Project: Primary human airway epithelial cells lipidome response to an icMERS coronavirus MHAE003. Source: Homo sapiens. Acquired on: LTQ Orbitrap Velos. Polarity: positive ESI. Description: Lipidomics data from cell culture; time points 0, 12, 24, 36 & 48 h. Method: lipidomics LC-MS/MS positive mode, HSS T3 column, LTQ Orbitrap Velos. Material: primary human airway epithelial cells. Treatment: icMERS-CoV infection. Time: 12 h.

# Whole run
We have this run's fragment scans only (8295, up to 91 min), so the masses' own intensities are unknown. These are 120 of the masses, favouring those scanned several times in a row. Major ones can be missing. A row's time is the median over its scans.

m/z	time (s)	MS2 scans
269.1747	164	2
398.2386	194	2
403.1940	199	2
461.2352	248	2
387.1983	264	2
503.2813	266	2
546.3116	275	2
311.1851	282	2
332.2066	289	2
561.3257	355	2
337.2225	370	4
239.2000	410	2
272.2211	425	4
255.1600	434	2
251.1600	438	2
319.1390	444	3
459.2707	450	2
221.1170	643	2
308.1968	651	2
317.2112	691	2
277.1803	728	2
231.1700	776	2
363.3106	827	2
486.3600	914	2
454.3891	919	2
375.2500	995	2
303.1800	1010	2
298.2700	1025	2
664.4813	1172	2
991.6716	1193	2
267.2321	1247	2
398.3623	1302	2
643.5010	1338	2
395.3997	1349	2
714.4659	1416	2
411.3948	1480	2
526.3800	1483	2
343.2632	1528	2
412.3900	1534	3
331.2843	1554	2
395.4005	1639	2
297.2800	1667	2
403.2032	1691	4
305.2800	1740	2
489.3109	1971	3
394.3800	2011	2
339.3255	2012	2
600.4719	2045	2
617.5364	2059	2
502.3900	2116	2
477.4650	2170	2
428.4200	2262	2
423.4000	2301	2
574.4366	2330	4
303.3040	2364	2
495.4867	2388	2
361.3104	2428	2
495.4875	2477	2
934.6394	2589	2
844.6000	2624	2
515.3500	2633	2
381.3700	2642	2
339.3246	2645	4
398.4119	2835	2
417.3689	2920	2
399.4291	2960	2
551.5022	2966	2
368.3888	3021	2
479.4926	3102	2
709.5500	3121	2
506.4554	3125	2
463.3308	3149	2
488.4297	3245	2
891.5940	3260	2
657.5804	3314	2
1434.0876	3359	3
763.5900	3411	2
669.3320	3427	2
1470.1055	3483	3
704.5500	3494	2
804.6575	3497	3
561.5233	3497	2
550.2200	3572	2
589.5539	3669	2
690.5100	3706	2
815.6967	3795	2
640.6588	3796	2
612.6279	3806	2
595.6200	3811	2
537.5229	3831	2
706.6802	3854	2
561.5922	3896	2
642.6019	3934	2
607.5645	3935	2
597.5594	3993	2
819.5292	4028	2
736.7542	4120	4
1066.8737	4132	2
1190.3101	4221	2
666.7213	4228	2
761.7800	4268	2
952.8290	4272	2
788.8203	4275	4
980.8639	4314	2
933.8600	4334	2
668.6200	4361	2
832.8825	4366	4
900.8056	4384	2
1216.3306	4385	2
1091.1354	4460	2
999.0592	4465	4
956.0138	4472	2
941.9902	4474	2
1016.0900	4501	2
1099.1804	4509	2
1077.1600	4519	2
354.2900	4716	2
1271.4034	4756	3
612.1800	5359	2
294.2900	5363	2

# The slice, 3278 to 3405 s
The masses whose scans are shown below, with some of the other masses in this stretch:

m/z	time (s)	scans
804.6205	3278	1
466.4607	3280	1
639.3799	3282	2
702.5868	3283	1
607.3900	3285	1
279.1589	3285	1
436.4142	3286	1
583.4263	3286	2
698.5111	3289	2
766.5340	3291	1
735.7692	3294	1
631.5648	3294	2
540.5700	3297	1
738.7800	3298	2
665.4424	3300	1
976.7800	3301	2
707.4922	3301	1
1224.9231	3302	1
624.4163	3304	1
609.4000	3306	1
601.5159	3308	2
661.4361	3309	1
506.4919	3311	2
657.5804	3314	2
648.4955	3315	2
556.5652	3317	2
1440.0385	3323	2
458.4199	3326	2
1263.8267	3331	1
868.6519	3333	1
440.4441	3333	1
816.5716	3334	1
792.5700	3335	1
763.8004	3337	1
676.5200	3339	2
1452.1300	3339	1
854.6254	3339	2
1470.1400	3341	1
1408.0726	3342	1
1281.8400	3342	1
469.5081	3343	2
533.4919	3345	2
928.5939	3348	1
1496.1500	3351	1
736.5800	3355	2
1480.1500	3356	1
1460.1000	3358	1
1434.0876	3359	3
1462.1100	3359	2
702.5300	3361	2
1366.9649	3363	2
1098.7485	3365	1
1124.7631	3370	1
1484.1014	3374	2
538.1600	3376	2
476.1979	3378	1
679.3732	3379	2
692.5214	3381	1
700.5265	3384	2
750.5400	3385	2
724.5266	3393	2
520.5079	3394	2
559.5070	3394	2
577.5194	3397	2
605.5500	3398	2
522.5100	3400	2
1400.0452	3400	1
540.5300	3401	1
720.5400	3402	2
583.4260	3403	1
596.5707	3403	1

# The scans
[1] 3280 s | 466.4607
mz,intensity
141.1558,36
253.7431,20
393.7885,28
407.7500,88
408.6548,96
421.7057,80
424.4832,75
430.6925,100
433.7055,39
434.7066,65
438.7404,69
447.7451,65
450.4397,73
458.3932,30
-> Best ion formula, uncertain: C30H60NO2+. This scan alone may not settle the call.

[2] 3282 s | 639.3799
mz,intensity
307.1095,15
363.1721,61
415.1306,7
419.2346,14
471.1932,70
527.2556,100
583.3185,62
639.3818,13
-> Neutral losses: C4H8 to 583.3185. Formula candidates: C38H56O6P+ 0.21.

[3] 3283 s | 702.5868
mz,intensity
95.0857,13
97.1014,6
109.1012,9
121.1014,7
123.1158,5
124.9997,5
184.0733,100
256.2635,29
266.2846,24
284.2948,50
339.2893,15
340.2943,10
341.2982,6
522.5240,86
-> Neutral losses: C6H12O6 to 522.5240. Low-mass fragments fit 121.1014 C9H13+, 109.1012 C8H13+, 97.1014 C7H13+, 95.0857 C7H11+.

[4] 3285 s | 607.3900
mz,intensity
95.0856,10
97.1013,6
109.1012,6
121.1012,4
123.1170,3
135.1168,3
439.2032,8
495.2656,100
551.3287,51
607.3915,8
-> Ion C38H56O4P+, likely [M+H]+ of C38H55O4P; structure open.
Fragment ions:
- 95.0856 C7H11+
- 97.1013 C7H13+
- 109.1012 C8H13+
- 439.2032 C26H32O4P+
- 495.2656 C30H40O4P+
- 551.3287 C34H48O4P+ (loss of C4H8)
- 607.3915 C38H56O4P+ (precursor)
Candidates for C38H55O4P [M+H]+, with the chance of each:
- CC(C)(C)c1ccc(OP(=O)(Oc2ccc(C(C)(C)C)cc2C(C)(C)C)Oc2ccc(C(C)(C)C)cc2C(C)(C)C)cc1 (in silico) 0.15
- (2-tert-butylphenyl) bis(2,4-ditert-butylphenyl) phosphate, CC(C)(C)c1ccc(OP(=O)(Oc2ccccc2C(C)(C)C)Oc2ccc(C(C)(C)C)cc2C(C)(C)C)c(C(C)(C)C)c1 0.06
- none of these 0.79

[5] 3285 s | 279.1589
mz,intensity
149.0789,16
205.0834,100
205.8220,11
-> Best ion formula, uncertain: C16H23O4+. Much of the strong signal is not assigned to this ion.

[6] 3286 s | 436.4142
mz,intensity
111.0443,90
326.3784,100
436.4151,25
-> Ion C28H54NO2+, likely [M+H]+ of C28H53NO2; structure open.
Fragment ions:
- 111.0443 C6H7O2+
- 326.3784 C22H48N+
- 436.4151 C28H54NO2+ (precursor)
Candidates for C28H53NO2 [M+H]+, with the chance of each:
- CCCCCCCCCCCCCCCCCCCCCCNCc1ccc(CO)o1 (in silico) 0.23
- none of these 0.77

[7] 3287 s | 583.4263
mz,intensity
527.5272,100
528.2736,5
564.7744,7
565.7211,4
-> Best ion formula, uncertain: C37H60O3P+. This scan alone may not settle the call. Much of the strong signal is not assigned to this ion.

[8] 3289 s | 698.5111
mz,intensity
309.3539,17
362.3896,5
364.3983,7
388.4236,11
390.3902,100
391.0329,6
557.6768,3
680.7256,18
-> Composition C39H73NO7P+; not identified further. This scan alone may not settle the call.

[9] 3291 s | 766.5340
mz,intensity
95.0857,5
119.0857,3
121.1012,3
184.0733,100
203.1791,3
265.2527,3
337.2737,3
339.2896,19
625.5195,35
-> Composition C43H77NO8P+; not identified further.
Fragment ions:
- 95.0857 C7H11+
- 184.0733 C5H15NO4P+
- 339.2896 C21H39O3+
- 625.5195 C41H69O4+

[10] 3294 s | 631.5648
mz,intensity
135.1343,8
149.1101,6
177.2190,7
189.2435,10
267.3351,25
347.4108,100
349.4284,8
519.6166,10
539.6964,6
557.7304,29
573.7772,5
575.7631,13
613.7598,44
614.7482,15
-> Composition C41H75O4+; not identified further. This scan alone may not settle the call.

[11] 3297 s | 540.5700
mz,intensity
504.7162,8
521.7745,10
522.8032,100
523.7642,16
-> Best ion formula, uncertain: C35H74NO2+.

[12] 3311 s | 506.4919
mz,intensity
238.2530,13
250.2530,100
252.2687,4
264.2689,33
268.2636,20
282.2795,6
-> Cer 33:1;O2, C33H65NO3, [M+H-H2O]+; ceramide by its class-specific fragments. Sum composition; the individual chains are not resolved.
Fragment ions:
- 238.2530 C16H32N+
- 250.2530 C17H32N+
- 252.2687 C17H34N+
- 264.2689 C18H34N+
- 268.2636 C17H34NO+
- 282.2795 C18H36NO+

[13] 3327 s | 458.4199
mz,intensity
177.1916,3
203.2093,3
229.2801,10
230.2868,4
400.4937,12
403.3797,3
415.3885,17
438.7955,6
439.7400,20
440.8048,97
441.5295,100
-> Composition C27H56NO4+; not identified further. This scan alone may not settle the call. Much of the strong signal is not assigned to this ion.

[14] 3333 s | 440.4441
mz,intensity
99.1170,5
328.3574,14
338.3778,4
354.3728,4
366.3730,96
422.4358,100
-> Best ion formula, uncertain: C28H58NO2+.
Fragment ions:
- 99.1170 C7H15+
- 328.3574 C21H46NO+
- 338.3778 C23H48N+
- 366.3730 C24H48NO+ (loss of C4H10O)
- 422.4358 C28H56NO+ (loss of H2O)

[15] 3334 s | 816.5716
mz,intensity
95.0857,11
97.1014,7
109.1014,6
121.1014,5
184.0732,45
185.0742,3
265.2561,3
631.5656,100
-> PS 38:2, C44H82NO10P, [M+H]+; phosphatidylserine by its class-specific fragments. Only the total of carbons and double bonds is known.
Fragment ions:
- 95.0857 C7H11+
- 97.1014 C7H13+
- 109.1014 C8H13+
- 121.1014 C9H13+
- 631.5656 C41H75O4+

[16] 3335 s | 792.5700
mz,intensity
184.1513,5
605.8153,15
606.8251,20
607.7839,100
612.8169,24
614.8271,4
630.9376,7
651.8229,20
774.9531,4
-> Best ion formula, uncertain: C42H83NO10P+. This scan alone may not settle the call. Much of the strong signal is not assigned to this ion.

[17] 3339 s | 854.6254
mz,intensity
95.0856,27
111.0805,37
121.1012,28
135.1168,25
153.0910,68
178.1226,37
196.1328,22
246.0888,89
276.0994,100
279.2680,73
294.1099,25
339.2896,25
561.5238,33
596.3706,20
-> Low-mass fragments fit 135.1168 C10H15+, 121.1012 C9H13+, 95.0856 C7H11+.

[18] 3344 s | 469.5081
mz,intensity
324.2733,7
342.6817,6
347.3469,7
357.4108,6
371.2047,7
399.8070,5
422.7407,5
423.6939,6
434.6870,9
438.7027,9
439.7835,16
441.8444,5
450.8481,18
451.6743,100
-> Likely inorganic or metal-containing ion.

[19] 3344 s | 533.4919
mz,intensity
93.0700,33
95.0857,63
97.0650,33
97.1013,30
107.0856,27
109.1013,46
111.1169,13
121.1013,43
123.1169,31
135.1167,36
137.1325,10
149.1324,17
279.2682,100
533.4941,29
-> Composition C35H65O3+; not identified further.
Fragment ions:
- 93.0700 C7H9+
- 95.0857 C7H11+
- 97.0650 C6H9O+
- 97.1013 C7H13+
- 107.0856 C8H11+
- 109.1013 C8H13+
- 111.1169 C8H15+
- 121.1013 C9H13+
- 123.1169 C9H15+
- 135.1167 C10H15+
- 137.1325 C10H17+
- 149.1324 C11H17+
- 279.2682 C19H35O+
- 533.4941 C35H65O3+ (precursor)

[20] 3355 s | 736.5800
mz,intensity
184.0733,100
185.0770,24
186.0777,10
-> Tentatively the lipid PC O-32:0;O (C40H82NO8P, [M+H]+).
Fragment ions:
- 184.0733 C5H15NO4P+

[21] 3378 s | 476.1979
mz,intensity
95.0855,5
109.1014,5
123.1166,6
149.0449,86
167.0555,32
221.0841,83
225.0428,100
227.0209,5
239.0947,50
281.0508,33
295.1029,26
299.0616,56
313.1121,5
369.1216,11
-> Low-mass fragments fit 123.1166 C9H15+, 109.1014 C8H13+.

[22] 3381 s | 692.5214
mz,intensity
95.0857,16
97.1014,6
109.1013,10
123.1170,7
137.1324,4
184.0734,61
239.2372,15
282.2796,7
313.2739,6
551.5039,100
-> Composition C37H75NO8P+; not identified further.
Fragment ions:
- 95.0857 C7H11+
- 97.1014 C7H13+
- 109.1013 C8H13+
- 123.1170 C9H15+
- 137.1324 C10H17+
- 184.0734 C5H15NO4P+
- 239.2372 C16H31O+
- 282.2796 C18H36NO+
- 313.2739 C19H37O3+
- 551.5039 C35H67O4+

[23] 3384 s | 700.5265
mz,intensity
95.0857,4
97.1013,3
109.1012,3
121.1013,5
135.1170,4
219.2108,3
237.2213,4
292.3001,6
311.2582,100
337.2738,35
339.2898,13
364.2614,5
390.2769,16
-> Ion C39H75NO7P+, likely [M+H]+ of C39H74NO7P; structure open. Likely class: Glycerophospholipids.
Fragment ions:
- 121.1013 C9H13+
- 135.1170 C10H15+
- 292.3001 C20H38N+
- 311.2582 C19H35O3+
- 337.2738 C21H37O3+
- 339.2898 C21H39O3+
- 390.2769 C20H41NO4P+

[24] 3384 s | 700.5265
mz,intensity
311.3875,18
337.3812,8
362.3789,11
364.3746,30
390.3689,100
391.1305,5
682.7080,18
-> Best ion formula, uncertain: C39H75NO7P+. This scan alone may not settle the call.

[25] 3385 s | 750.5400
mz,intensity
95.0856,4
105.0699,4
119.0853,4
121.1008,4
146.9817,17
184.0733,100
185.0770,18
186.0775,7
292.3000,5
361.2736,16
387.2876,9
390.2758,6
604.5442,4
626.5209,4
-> Composition C43H77NO7P+; not identified further.
Fragment ions:
- 105.0699 C8H9+
- 184.0733 C5H15NO4P+
- 292.3000 C20H38N+
- 361.2736 C23H37O3+
- 387.2876 C25H39O3+
- 390.2758 C20H41NO4P+

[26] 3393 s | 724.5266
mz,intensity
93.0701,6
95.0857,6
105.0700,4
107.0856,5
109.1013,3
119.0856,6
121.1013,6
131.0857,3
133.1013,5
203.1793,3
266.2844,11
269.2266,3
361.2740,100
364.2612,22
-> Composition C41H75NO7P+; not identified further. Likely class: Glycerophospholipids.
Fragment ions:
- 93.0701 C7H9+
- 95.0857 C7H11+
- 107.0856 C8H11+
- 119.0856 C9H11+
- 121.1013 C9H13+
- 133.1013 C10H13+
- 266.2844 C18H36N+
- 361.2740 C23H37O3+
- 364.2612 C18H39NO4P+

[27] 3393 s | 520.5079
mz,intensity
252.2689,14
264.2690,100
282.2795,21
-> Level 3: Cer 18:1;O2/16:0 | C34H67NO3 | [M+H-H2O]+. Double-bond positions are not determined.
Fragment ions:
- 252.2689 C17H34N+
- 264.2690 C18H34N+
- 282.2795 C18H36NO+

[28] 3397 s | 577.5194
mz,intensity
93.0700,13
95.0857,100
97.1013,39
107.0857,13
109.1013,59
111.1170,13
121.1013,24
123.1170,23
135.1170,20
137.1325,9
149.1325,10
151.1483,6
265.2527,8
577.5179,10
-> Composition C37H69O4+; not identified further.
Fragment ions:
- 93.0700 C7H9+
- 95.0857 C7H11+
- 97.1013 C7H13+
- 107.0857 C8H11+
- 109.1013 C8H13+
- 111.1170 C8H15+
- 121.1013 C9H13+
- 123.1170 C9H15+
- 135.1170 C10H15+
- 137.1325 C10H17+
- 149.1325 C11H17+
- 151.1483 C11H19+
- 265.2527 C18H33O+
- 577.5179 C37H69O4+ (precursor)

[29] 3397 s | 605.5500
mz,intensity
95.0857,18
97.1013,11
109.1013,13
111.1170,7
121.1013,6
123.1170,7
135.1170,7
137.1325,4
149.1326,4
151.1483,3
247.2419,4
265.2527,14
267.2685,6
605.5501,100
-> Ion C39H73O4+, likely [M+H-H2O]+ of C39H74O5; structure open.
Fragment ions:
- 95.0857 C7H11+
- 97.1013 C7H13+
- 109.1013 C8H13+
- 111.1170 C8H15+
- 121.1013 C9H13+
- 123.1170 C9H15+
- 135.1170 C10H15+
- 137.1325 C10H17+
- 149.1326 C11H17+
- 151.1483 C11H19+
- 247.2419 C18H31+
- 265.2527 C18H33O+
- 267.2685 C18H35O+
- 605.5501 C39H73O4+ (precursor)

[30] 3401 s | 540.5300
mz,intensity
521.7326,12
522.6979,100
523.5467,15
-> Likely inorganic or metal-containing ion.

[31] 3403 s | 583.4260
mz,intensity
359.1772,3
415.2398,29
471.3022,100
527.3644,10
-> Ion C37H60O3P+, likely [M+H]+ of C37H59O3P; structure open.
Fragment ions:
- 415.2398 C25H36O3P+
- 471.3022 C29H44O3P+
- 527.3644 C33H52O3P+ (loss of C4H8)
Candidates for C37H59O3P [M+H]+, with the chance of each:
- CCCCC(CC)COP1Oc2c(cc(C(C)(C)C)cc2C(C)(C)C)Cc2cc(C(C)(C)C)cc(C(C)(C)C)c2O1 0.09
- CCCCCCCCOP1Oc2c(cc(C(C)(C)C)cc2C(C)(C)C)Cc2cc(C(C)(C)C)cc(C(C)(C)C)c2O1 0.09
- CCCCCCCCOc1c(C(C)(C)C)cc(C(C)(C)C)c2c1Cc1cc(C(C)(C)C)cc(C(C)(C)C)c1OPO2 0.03
- none of these 0.79

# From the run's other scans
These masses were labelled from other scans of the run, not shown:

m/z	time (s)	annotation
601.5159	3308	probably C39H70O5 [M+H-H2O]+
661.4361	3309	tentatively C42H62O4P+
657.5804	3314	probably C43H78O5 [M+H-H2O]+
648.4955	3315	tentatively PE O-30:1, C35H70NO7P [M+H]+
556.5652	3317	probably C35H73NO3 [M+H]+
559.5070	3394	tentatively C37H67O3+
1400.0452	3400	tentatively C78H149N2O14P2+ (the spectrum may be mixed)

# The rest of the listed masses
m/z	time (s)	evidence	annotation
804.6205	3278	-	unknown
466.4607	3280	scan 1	tentatively C30H60NO2+
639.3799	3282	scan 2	unknown
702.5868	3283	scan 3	unknown
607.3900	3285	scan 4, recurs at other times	probably C38H55O4P [M+H]+ (perhaps background, or a peak's tail)
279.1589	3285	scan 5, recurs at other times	tentatively C16H23O4+ (the spectrum may be mixed) (perhaps background, or a peak's tail)
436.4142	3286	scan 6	probably C28H53NO2 [M+H]+
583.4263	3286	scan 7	tentatively C37H60O3P+ (the spectrum may be mixed)
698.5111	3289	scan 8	probably C39H73NO7P+
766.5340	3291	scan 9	C43H77NO8P+
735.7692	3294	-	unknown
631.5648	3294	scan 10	probably C41H75O4+
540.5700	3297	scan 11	tentatively C35H74NO2+
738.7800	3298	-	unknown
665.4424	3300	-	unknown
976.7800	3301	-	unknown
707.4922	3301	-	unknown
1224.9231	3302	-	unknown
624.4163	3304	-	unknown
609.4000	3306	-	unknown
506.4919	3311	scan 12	Cer 33:1;O2, C33H65NO3 [M+H-H2O]+
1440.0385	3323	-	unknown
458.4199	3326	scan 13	probably C27H56NO4+ (the spectrum may be mixed)
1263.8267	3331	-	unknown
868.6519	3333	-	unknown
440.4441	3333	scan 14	tentatively C28H58NO2+
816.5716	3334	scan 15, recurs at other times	PS 38:2, C44H82NO10P [M+H]+ (perhaps background, or a peak's tail)
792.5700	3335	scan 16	tentatively C42H83NO10P+ (the spectrum may be mixed)
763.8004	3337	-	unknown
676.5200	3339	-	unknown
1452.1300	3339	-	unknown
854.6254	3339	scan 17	unknown
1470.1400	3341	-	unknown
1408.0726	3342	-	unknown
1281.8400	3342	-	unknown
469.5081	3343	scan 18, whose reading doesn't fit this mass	unknown
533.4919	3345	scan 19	C35H65O3+
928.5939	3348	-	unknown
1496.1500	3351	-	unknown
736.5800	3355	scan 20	tentatively PC O-32:0;O, C40H82NO8P [M+H]+
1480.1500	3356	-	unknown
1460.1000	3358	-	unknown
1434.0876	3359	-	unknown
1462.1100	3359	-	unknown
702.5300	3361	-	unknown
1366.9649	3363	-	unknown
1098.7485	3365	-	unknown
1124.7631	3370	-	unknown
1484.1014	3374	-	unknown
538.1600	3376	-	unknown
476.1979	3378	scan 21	unknown
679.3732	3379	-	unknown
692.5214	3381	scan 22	C37H75NO8P+
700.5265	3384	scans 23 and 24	probably C39H74NO7P [M+H]+
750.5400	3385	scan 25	C43H77NO7P+
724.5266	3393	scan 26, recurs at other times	C41H75NO7P+ (perhaps background, or a peak's tail)
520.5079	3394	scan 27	Cer 18:1;O2/16:0, C34H67NO3 [M+H-H2O]+
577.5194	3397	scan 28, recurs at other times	C37H69O4+ (perhaps background, or a peak's tail)
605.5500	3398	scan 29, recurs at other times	probably C39H74O5 [M+H-H2O]+ (perhaps background, or a peak's tail)
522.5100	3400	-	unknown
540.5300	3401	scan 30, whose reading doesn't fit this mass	unknown
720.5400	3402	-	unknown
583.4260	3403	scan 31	probably C37H59O3P [M+H]+
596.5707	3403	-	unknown